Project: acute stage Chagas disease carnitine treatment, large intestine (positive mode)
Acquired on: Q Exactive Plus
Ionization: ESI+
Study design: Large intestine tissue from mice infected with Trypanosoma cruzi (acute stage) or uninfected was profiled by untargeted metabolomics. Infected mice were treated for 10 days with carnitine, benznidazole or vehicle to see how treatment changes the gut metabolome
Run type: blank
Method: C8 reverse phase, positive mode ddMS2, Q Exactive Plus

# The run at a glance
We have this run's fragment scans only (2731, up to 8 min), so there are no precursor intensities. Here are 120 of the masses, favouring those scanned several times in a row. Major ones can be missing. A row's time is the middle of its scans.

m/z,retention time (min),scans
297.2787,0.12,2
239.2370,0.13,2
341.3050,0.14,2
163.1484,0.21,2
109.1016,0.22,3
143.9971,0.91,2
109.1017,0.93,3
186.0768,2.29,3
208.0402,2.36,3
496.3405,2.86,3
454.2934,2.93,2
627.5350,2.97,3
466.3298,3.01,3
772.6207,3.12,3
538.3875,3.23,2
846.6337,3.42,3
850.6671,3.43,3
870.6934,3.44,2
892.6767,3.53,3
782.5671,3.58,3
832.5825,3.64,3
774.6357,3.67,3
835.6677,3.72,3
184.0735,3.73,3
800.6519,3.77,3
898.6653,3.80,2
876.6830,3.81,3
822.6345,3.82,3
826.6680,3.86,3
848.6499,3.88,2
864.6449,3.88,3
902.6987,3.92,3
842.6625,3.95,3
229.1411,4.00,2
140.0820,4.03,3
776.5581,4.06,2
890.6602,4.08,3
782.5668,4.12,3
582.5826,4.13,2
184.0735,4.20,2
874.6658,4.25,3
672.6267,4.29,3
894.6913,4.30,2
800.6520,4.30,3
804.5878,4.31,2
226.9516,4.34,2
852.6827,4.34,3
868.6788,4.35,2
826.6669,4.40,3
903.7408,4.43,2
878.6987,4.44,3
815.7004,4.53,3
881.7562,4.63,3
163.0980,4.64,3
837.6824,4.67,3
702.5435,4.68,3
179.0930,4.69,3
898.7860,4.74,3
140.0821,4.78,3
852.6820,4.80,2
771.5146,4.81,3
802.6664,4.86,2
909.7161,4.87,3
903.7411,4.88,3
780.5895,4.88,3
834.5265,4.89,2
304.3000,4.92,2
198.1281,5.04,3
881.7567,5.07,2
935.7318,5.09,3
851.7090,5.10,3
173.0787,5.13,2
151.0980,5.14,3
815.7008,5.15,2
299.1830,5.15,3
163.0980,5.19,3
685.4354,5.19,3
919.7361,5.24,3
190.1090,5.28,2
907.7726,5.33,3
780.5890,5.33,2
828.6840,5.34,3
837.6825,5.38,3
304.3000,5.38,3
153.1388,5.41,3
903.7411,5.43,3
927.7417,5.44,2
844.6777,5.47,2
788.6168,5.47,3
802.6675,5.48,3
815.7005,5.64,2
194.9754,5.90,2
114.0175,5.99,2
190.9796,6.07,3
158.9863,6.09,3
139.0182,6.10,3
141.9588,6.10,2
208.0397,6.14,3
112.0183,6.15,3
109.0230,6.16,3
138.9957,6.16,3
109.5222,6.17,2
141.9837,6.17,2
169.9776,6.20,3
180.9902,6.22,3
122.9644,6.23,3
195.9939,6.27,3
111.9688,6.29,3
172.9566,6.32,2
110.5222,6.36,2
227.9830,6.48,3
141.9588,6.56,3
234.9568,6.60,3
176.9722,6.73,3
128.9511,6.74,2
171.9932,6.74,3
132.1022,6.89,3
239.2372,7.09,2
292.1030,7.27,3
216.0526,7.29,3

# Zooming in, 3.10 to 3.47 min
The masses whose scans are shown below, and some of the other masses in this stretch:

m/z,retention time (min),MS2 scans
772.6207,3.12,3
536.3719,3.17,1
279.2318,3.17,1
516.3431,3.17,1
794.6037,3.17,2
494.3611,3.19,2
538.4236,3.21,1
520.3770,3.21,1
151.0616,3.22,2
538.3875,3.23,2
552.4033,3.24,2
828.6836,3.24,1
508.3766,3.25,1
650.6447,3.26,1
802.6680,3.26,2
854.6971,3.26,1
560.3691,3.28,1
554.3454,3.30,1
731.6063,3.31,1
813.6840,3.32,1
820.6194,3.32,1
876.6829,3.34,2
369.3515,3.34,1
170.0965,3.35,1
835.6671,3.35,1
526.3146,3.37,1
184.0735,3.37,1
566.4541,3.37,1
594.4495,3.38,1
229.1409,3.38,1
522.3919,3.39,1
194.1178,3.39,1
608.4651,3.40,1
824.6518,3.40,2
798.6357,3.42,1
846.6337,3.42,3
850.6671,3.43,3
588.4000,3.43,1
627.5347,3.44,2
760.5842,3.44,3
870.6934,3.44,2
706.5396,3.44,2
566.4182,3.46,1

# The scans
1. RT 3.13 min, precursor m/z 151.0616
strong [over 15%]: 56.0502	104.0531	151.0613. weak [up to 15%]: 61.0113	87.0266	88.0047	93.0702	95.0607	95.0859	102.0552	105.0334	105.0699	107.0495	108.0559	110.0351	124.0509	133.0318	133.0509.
Ion formula C6H7N4O+; adduct and structure open. Estimated probability 0.99.
Assigned peaks:
  151.0613 C6H7N4O+ precursor
  133.0509 C6H5N4+ loss of H2O
  124.0509 C5H6N3O+ loss of HCN
  110.0351 C4H4N3O+ loss of C2H3N
  108.0559 C5H6N3+ loss of HNCO
  95.0607 C5H7N2+ loss of CN2O
  56.0502 C3H6N+ loss of C3HN3O

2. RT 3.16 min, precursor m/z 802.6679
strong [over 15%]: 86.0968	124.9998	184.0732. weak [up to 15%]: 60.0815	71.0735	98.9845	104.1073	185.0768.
[M+H]+ of PC O-38:1, C46H92NO7P (rule-based lipid annotation).
Assigned peaks:
  184.0732 C5H15NO4P+
  124.9998 C2H6O4P+
  86.0968 C5H12N+
  60.0815 C3H10N+

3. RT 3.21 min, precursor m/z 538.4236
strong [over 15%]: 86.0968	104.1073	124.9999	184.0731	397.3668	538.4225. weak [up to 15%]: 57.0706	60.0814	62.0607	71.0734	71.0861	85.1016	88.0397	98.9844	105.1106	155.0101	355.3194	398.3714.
Likely formula C28H60NO6P ([M+H]+, ion C28H61NO6P+). Estimated probability 0.84.
Assigned peaks:
  538.4225 C28H61NO6P+ precursor
  184.0731 C5H15NO4P+
  155.0101 C3H8O5P+
  124.9999 C2H6O4P+
  104.1073 C5H14NO+
  98.9844 H4O4P+
  88.0397 C3H6NO2+
  86.0968 C5H12N+
  85.1016 C6H13+
  71.0861 C5H11+
  62.0607 C2H8NO+
  60.0814 C3H10N+
  57.0706 C4H9+

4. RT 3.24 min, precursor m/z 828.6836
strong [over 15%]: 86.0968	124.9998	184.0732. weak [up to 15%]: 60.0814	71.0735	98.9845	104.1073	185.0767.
Level 3: PC O-40:2 | C48H94NO7P | [M+H]+.
Assigned peaks:
  184.0732 C5H15NO4P+
  124.9998 C2H6O4P+
  86.0968 C5H12N+
  60.0814 C3H10N+

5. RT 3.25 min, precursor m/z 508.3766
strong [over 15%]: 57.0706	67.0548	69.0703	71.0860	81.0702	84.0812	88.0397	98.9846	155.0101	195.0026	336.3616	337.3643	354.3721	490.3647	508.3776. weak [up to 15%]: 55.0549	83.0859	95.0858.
Tentative composition C26H55NO6P+. Estimated probability 0.80. Likely class: Glycerophospholipids.
Assigned peaks:
  508.3776 C26H55NO6P+ precursor
  155.0101 C3H8O5P+
  98.9846 H4O4P+
  95.0858 C7H11+
  88.0397 C3H6NO2+
  84.0812 C5H10N+
  83.0859 C6H11+
  81.0702 C6H9+
  71.0860 C5H11+
  69.0703 C5H9+
  67.0548 C5H7+
  57.0706 C4H9+
  55.0549 C4H7+

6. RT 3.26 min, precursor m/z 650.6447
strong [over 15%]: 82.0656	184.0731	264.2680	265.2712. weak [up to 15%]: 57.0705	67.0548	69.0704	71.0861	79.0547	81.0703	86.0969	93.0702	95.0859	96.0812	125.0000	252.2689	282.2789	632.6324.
Fragments are those of a ceramide. Mass fits Cer 18:1;O2/24:0, C42H83NO3, as [M+H]+. Double-bond positions are not determined.
Assigned peaks:
  282.2789 C18H36NO+
  252.2689 C17H34N+
  96.0812 C6H10N+
  95.0859 C7H11+
  93.0702 C7H9+
  82.0656 C5H8N+
  81.0703 C6H9+
  79.0547 C6H7+
  71.0861 C5H11+
  69.0704 C5H9+
  67.0548 C5H7+
  57.0705 C4H9+

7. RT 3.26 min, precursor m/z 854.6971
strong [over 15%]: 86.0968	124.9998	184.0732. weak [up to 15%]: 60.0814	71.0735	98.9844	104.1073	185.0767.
Level 3: PC O-42:3 | C50H96NO7P | [M+H]+.
Assigned peaks:
  184.0732 C5H15NO4P+
  124.9998 C2H6O4P+
  86.0968 C5H12N+
  60.0814 C3H10N+

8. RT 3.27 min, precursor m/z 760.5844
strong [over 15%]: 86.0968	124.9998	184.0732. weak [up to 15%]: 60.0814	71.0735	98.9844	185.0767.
Level 3: PC 34:1 | C42H82NO8P | [M+H]+.
Assigned peaks:
  184.0732 C5H15NO4P+
  124.9998 C2H6O4P+
  86.0968 C5H12N+
  60.0814 C3H10N+

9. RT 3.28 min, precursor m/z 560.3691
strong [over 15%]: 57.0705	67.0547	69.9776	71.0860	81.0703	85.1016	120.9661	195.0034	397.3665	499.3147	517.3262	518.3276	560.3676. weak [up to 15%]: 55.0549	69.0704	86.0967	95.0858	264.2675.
Probably LPE 22:0, C27H56NO7P, as [M+Na]+. Estimated probability 0.87.
Assigned peaks:
  560.3676 C27H56NNaO7P+ precursor
  517.3262 C25H51NaO7P+ loss of C2H5N
  264.2675 C16H35NNa+
  195.0034 C3H9NaO6P+
  95.0858 C7H11+
  86.0967 C5H12N+
  85.1016 C6H13+
  81.0703 C6H9+
  71.0860 C5H11+
  69.0704 C5H9+
  67.0547 C5H7+
  57.0705 C4H9+
  55.0549 C4H7+

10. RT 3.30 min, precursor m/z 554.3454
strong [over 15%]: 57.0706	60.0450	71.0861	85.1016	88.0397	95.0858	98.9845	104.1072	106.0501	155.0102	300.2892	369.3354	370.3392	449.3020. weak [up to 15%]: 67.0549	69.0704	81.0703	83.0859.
Ion formula C26H53NO9P+; adduct and structure open. Estimated probability 1.00. Likely class: Glycerophospholipids.
Assigned peaks:
  155.0102 C3H8O5P+
  106.0501 C3H8NO3+
  104.1072 C5H14NO+
  98.9845 H4O4P+
  95.0858 C7H11+
  88.0397 C3H6NO2+
  85.1016 C6H13+
  83.0859 C6H11+
  81.0703 C6H9+
  71.0861 C5H11+
  69.0704 C5H9+
  67.0549 C5H7+
  60.0450 C2H6NO+
  57.0706 C4H9+

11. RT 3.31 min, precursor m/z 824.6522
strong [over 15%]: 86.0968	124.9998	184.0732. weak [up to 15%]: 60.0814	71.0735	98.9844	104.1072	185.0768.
[M+H]+ of PC O-40:4, C48H90NO7P (rule-based lipid annotation).
Assigned peaks:
  184.0732 C5H15NO4P+
  124.9998 C2H6O4P+
  86.0968 C5H12N+
  60.0814 C3H10N+

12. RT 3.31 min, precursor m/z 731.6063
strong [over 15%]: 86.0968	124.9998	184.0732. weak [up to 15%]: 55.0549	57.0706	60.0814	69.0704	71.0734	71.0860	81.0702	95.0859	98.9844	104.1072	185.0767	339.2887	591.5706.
Lipid: SM 36:1;O2 (C41H83N2O6P, [M+H]+). Sum composition; the individual chains are not resolved.
Assigned peaks:
  184.0732 C5H15NO4P+
  124.9998 C2H6O4P+
  86.0968 C5H12N+
  60.0814 C3H10N+

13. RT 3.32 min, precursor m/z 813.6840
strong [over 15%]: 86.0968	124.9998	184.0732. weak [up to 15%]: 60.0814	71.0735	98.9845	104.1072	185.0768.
Lipid: SM 42:2;O2 (C47H93N2O6P, [M+H]+). Sum composition; the individual chains are not resolved.
Assigned peaks:
  184.0732 C5H15NO4P+
  124.9998 C2H6O4P+
  86.0968 C5H12N+
  60.0814 C3H10N+

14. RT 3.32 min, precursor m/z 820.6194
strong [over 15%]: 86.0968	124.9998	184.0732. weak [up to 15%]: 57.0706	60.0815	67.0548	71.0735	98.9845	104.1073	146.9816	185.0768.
Probably PC O-40:6, C48H86NO7P, as [M+H]+. Estimated probability 0.76.
Assigned peaks:
  184.0732 C5H15NO4P+
  124.9998 C2H6O4P+
  86.0968 C5H12N+
  60.0815 C3H10N+

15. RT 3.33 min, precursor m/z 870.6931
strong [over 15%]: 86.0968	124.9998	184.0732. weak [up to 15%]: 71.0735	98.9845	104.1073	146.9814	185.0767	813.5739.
Likely formula C50H96NO8P ([M+H]+, ion C50H97NO8P+). Estimated probability 0.99. Likely class: Glycerophospholipids.
Assigned peaks:
  184.0732 C5H15NO4P+
  124.9998 C2H6O4P+
  86.0968 C5H12N+

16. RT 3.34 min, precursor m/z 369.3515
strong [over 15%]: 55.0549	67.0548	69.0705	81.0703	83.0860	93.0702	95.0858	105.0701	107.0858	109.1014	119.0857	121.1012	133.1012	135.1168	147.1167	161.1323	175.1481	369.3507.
Ion formula C27H45+; adduct and structure open. Estimated probability 1.00. Likely class: Steroids and steroid derivatives.
Assigned peaks:
  369.3507 C27H45+ precursor
  175.1481 C13H19+
  161.1323 C12H17+
  147.1167 C11H15+
  135.1168 C10H15+
  133.1012 C10H13+
  119.0857 C9H11+
  109.1014 C8H13+
  107.0858 C8H11+
  105.0701 C8H9+
  95.0858 C7H11+
  93.0702 C7H9+
  83.0860 C6H11+
  81.0703 C6H9+
  69.0705 C5H9+
  67.0548 C5H7+
  55.0549 C4H7+

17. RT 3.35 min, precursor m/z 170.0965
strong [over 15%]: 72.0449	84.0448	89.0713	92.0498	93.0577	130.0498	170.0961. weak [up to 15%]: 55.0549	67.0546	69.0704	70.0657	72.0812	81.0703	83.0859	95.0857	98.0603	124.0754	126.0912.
Ion formula C12H12N+; adduct and structure open.

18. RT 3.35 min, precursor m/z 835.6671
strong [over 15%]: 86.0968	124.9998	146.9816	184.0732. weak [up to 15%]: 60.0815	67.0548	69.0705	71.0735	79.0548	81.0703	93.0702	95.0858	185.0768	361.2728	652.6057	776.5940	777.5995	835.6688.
Ion formula C47H93N2NaO6P+; adduct and structure open. Estimated probability 0.92. Likely class: Sphingolipids.
Assigned peaks:
  835.6688 C47H93N2NaO6P+ precursor
  776.5940 C44H84NNaO6P+ loss of C3H9N
  652.6057 C44H78NO2+
  361.2728 C21H38NaO3+
  146.9816 C2H5NaO4P+
  95.0858 C7H11+
  93.0702 C7H9+
  86.0968 C5H12N+
  81.0703 C6H9+
  79.0548 C6H7+
  69.0705 C5H9+
  67.0548 C5H7+
  60.0815 C3H10N+

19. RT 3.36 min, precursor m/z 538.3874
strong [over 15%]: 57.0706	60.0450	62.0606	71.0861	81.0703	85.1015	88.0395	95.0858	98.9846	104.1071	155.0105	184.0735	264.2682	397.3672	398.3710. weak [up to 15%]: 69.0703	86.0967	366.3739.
Appears at about the same time as scan 9, and the two masses fit one molecule, C27H56NO7P, as [M+Na]+ there and [M+H]+ here. The ion is then C27H57NO7P+.
Assigned peaks:
  397.3672 C25H49O3+
  366.3739 C24H48NO+
  184.0735 C5H15NO4P+
  155.0105 C3H8O5P+
  104.1071 C5H14NO+
  98.9846 H4O4P+
  95.0858 C7H11+
  88.0395 C3H6NO2+
  86.0967 C5H12N+
  85.1015 C6H13+
  81.0703 C6H9+
  71.0861 C5H11+
  69.0703 C5H9+
  62.0606 C2H8NO+
  60.0450 C2H6NO+
  57.0706 C4H9+

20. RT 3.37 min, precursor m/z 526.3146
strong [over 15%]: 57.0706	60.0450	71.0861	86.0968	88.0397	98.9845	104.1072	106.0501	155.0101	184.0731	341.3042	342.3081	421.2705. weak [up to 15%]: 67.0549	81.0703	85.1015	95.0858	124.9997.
Ion formula C24H49NO9P+; adduct and structure open. Estimated probability 1.00. Likely class: Glycerophospholipids.
Assigned peaks:
  184.0731 C5H15NO4P+
  155.0101 C3H8O5P+
  124.9997 C2H6O4P+
  106.0501 C3H8NO3+
  104.1072 C5H14NO+
  98.9845 H4O4P+
  95.0858 C7H11+
  88.0397 C3H6NO2+
  86.0968 C5H12N+
  85.1015 C6H13+
  81.0703 C6H9+
  71.0861 C5H11+
  67.0549 C5H7+
  60.0450 C2H6NO+
  57.0706 C4H9+

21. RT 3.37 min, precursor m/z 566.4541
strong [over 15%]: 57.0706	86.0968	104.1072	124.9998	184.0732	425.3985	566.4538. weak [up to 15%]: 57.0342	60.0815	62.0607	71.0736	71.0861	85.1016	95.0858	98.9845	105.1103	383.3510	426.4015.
Likely formula C30H64NO6P ([M+H]+, ion C30H65NO6P+). Estimated probability 0.89. Likely class: Glycerophospholipids.
Assigned peaks:
  566.4538 C30H65NO6P+ precursor
  425.3985 C27H53O3+
  184.0732 C5H15NO4P+
  124.9998 C2H6O4P+
  104.1072 C5H14NO+
  98.9845 H4O4P+
  95.0858 C7H11+
  86.0968 C5H12N+
  85.1016 C6H13+
  71.0861 C5H11+
  62.0607 C2H8NO+
  60.0815 C3H10N+
  57.0706 C4H9+
  57.0342 C3H5O+

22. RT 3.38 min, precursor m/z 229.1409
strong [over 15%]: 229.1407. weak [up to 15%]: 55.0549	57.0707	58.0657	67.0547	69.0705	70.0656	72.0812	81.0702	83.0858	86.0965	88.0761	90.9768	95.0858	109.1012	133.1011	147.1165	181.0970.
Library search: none. Formula: undetermined. Fragments with one fitting formula: 86.0965 C5H12N+, 72.0812 C4H10N+, 70.0656 C4H8N+. Commonly read as 86.0965 (leucine or isoleucine immonium), 70.0656 (proline immonium), though other structures fit.

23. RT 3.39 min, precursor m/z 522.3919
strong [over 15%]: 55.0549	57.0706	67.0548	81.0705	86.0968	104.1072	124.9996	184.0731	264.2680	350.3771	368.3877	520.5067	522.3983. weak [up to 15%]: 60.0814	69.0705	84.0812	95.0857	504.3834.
Tentatively the lipid LPC O-19:1 (C27H56NO6P, [M+H]+). Estimated probability 0.60.
Assigned peaks:
  522.3983 C27H57NO6P+ precursor
  504.3834 C27H55NO5P+ loss of H2O
  184.0731 C5H15NO4P+
  124.9996 C2H6O4P+
  104.1072 C5H14NO+
  95.0857 C7H11+
  86.0968 C5H12N+
  84.0812 C5H10N+
  81.0705 C6H9+
  69.0705 C5H9+
  67.0548 C5H7+
  60.0814 C3H10N+
  57.0706 C4H9+
  55.0549 C4H7+

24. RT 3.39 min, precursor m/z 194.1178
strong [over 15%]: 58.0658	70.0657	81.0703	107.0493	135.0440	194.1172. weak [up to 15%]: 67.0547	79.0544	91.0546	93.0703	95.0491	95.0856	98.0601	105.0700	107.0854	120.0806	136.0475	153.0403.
Ion formula C11H16NO2+; adduct and structure open. Estimated probability 0.98.
Assigned peaks:
  194.1172 C11H16NO2+ precursor
  135.0440 C8H7O2+ loss of C3H9N
  120.0806 C8H10N+ loss of C3H6O2
  107.0854 C8H11+ loss of C3H5NO2
  107.0493 C7H7O+ loss of C4H9NO
  105.0700 C8H9+ loss of C3H7NO2
  98.0601 C5H8NO+ loss of C6H8O
  95.0856 C7H11+ loss of C4H5NO2
  95.0491 C6H7O+ loss of C5H9NO
  93.0703 C7H9+
  91.0546 C7H7+
  81.0703 C6H9+
  79.0544 C6H7+
  70.0657 C4H8N+
  67.0547 C5H7+
  58.0658 C3H8N+

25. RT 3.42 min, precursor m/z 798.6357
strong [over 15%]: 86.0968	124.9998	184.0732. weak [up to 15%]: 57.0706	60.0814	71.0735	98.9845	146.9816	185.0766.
[M+H]+ of PC O-38:3, C46H88NO7P. Estimated probability 0.98.
Assigned peaks:
  184.0732 C5H15NO4P+
  124.9998 C2H6O4P+
  86.0968 C5H12N+
  60.0814 C3H10N+

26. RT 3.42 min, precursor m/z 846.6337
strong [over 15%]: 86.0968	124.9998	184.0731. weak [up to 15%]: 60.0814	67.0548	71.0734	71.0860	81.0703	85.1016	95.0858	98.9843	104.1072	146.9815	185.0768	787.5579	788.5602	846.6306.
Tentative composition C48H90NNaO7P+. Estimated probability 0.84. Likely class: Glycerophospholipids. Another ion of the same compound would help confirm this.
Assigned peaks:
  846.6306 C48H90NNaO7P+ precursor
  146.9815 C2H5NaO4P+
  86.0968 C5H12N+
  71.0860 C5H11+
  60.0814 C3H10N+

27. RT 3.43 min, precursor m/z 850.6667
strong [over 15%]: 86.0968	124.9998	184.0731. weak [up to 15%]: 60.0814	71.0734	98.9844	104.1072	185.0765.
Level 3: PC O-42:5 | C50H92NO7P | [M+H]+. Only the total of carbons and double bonds is known.
Assigned peaks:
  184.0731 C5H15NO4P+
  124.9998 C2H6O4P+
  86.0968 C5H12N+
  60.0814 C3H10N+

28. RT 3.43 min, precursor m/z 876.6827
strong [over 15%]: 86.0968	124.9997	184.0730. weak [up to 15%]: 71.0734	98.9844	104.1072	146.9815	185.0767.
[M+H]+ of PC O-44:6, C52H94NO7P. Estimated probability 0.98.
Assigned peaks:
  184.0730 C5H15NO4P+
  124.9997 C2H6O4P+
  86.0968 C5H12N+

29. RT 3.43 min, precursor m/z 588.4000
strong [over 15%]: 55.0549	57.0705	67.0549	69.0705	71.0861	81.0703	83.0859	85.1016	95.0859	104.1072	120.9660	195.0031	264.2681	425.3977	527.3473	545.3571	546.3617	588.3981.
Ion formula C29H60NNaO7P+; adduct and structure open. Estimated probability 0.97. Likely class: Glycerophospholipids.
Assigned peaks:
  588.3981 C29H60NNaO7P+ precursor
  527.3473 C27H53NaO6P+ loss of C2H7NO
  195.0031 C3H9NaO6P+
  104.1072 C5H14NO+
  95.0859 C7H11+
  85.1016 C6H13+
  83.0859 C6H11+
  81.0703 C6H9+
  71.0861 C5H11+
  69.0705 C5H9+
  67.0549 C5H7+
  57.0705 C4H9+
  55.0549 C4H7+

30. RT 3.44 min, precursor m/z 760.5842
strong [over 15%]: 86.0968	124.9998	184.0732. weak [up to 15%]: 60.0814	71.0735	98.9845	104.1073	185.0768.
Level 3: PC 34:1 | C42H82NO8P | [M+H]+.
Assigned peaks:
  184.0732 C5H15NO4P+
  124.9998 C2H6O4P+
  86.0968 C5H12N+
  60.0814 C3H10N+

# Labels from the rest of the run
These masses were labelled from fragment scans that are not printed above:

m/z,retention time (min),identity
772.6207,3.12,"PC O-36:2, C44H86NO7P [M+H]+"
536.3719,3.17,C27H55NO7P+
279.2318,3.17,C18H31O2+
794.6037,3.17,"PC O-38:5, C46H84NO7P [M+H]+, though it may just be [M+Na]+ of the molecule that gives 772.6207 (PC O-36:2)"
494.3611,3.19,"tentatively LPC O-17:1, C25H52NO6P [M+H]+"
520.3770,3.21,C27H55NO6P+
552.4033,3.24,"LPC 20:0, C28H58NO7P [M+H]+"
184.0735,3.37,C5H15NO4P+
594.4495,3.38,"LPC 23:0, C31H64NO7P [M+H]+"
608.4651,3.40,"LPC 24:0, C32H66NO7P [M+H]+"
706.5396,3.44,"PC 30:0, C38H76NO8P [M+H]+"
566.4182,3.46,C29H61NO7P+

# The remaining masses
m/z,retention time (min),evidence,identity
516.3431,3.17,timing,probably [M+Na]+ of the molecule that gives 494.3611 (tentatively LPC O-17:1)
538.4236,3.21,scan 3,probably C28H60NO6P [M+H]+
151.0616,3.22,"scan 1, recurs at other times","C6H7N4O+ (perhaps background, or a peak's tail)"
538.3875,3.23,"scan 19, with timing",probably [M+H]+ of the molecule that gives 560.3691 (likely LPE 22:0)
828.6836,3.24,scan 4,"PC O-40:2, C48H94NO7P [M+H]+"
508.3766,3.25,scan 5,tentatively C26H55NO6P+
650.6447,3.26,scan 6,"Cer 18:1;O2/24:0, C42H83NO3 [M+H]+"
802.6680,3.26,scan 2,"PC O-38:1, C46H92NO7P [M+H]+"
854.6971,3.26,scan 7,"PC O-42:3, C50H96NO7P [M+H]+"
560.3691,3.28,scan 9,"likely LPE 22:0, C27H56NO7P [M+Na]+"
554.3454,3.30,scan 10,C26H53NO9P+
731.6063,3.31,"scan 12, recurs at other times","SM 36:1;O2, C41H83N2O6P [M+H]+ (perhaps background, or a peak's tail)"
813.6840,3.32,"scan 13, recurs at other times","SM 42:2;O2, C47H93N2O6P [M+H]+ (perhaps background, or a peak's tail)"
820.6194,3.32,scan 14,"likely PC O-40:6, C48H86NO7P [M+H]+"
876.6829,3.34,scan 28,"PC O-44:6, C52H94NO7P [M+H]+"
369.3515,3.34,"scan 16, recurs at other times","C27H45+ (perhaps background, or a peak's tail)"
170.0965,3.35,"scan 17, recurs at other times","probably C12H12N+ (perhaps background, or a peak's tail)"
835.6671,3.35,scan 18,C47H93N2NaO6P+
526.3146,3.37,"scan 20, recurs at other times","C24H49NO9P+ (perhaps background, or a peak's tail)"
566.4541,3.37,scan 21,probably C30H64NO6P [M+H]+
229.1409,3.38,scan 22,not assigned
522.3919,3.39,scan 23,"tentatively LPC O-19:1, C27H56NO6P [M+H]+"
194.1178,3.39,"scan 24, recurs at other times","C11H16NO2+ (perhaps background, or a peak's tail)"
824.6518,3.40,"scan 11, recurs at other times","PC O-40:4, C48H90NO7P [M+H]+ (perhaps background, or a peak's tail)"
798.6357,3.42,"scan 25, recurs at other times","PC O-38:3, C46H88NO7P [M+H]+ (perhaps background, or a peak's tail)"
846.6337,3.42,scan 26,tentatively C48H90NNaO7P+
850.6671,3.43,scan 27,"PC O-42:5, C50H92NO7P [M+H]+"
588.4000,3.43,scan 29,C29H60NNaO7P+
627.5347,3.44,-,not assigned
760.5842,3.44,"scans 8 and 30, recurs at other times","PC 34:1, C42H82NO8P [M+H]+ (perhaps background, or a peak's tail)"
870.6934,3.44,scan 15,probably C50H96NO8P [M+H]+

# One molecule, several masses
- At 3.19 min, 2 masses probably come from one molecule, tentatively LPC O-17:1 (C25H52NO6P): 494.3611 [M+H]+ and 516.3431 [M+Na]+.
- At 3.28 min, 2 masses probably come from one molecule, likely LPE 22:0 (C27H56NO7P): 560.3691 [M+Na]+ and 538.3875 [M+H]+.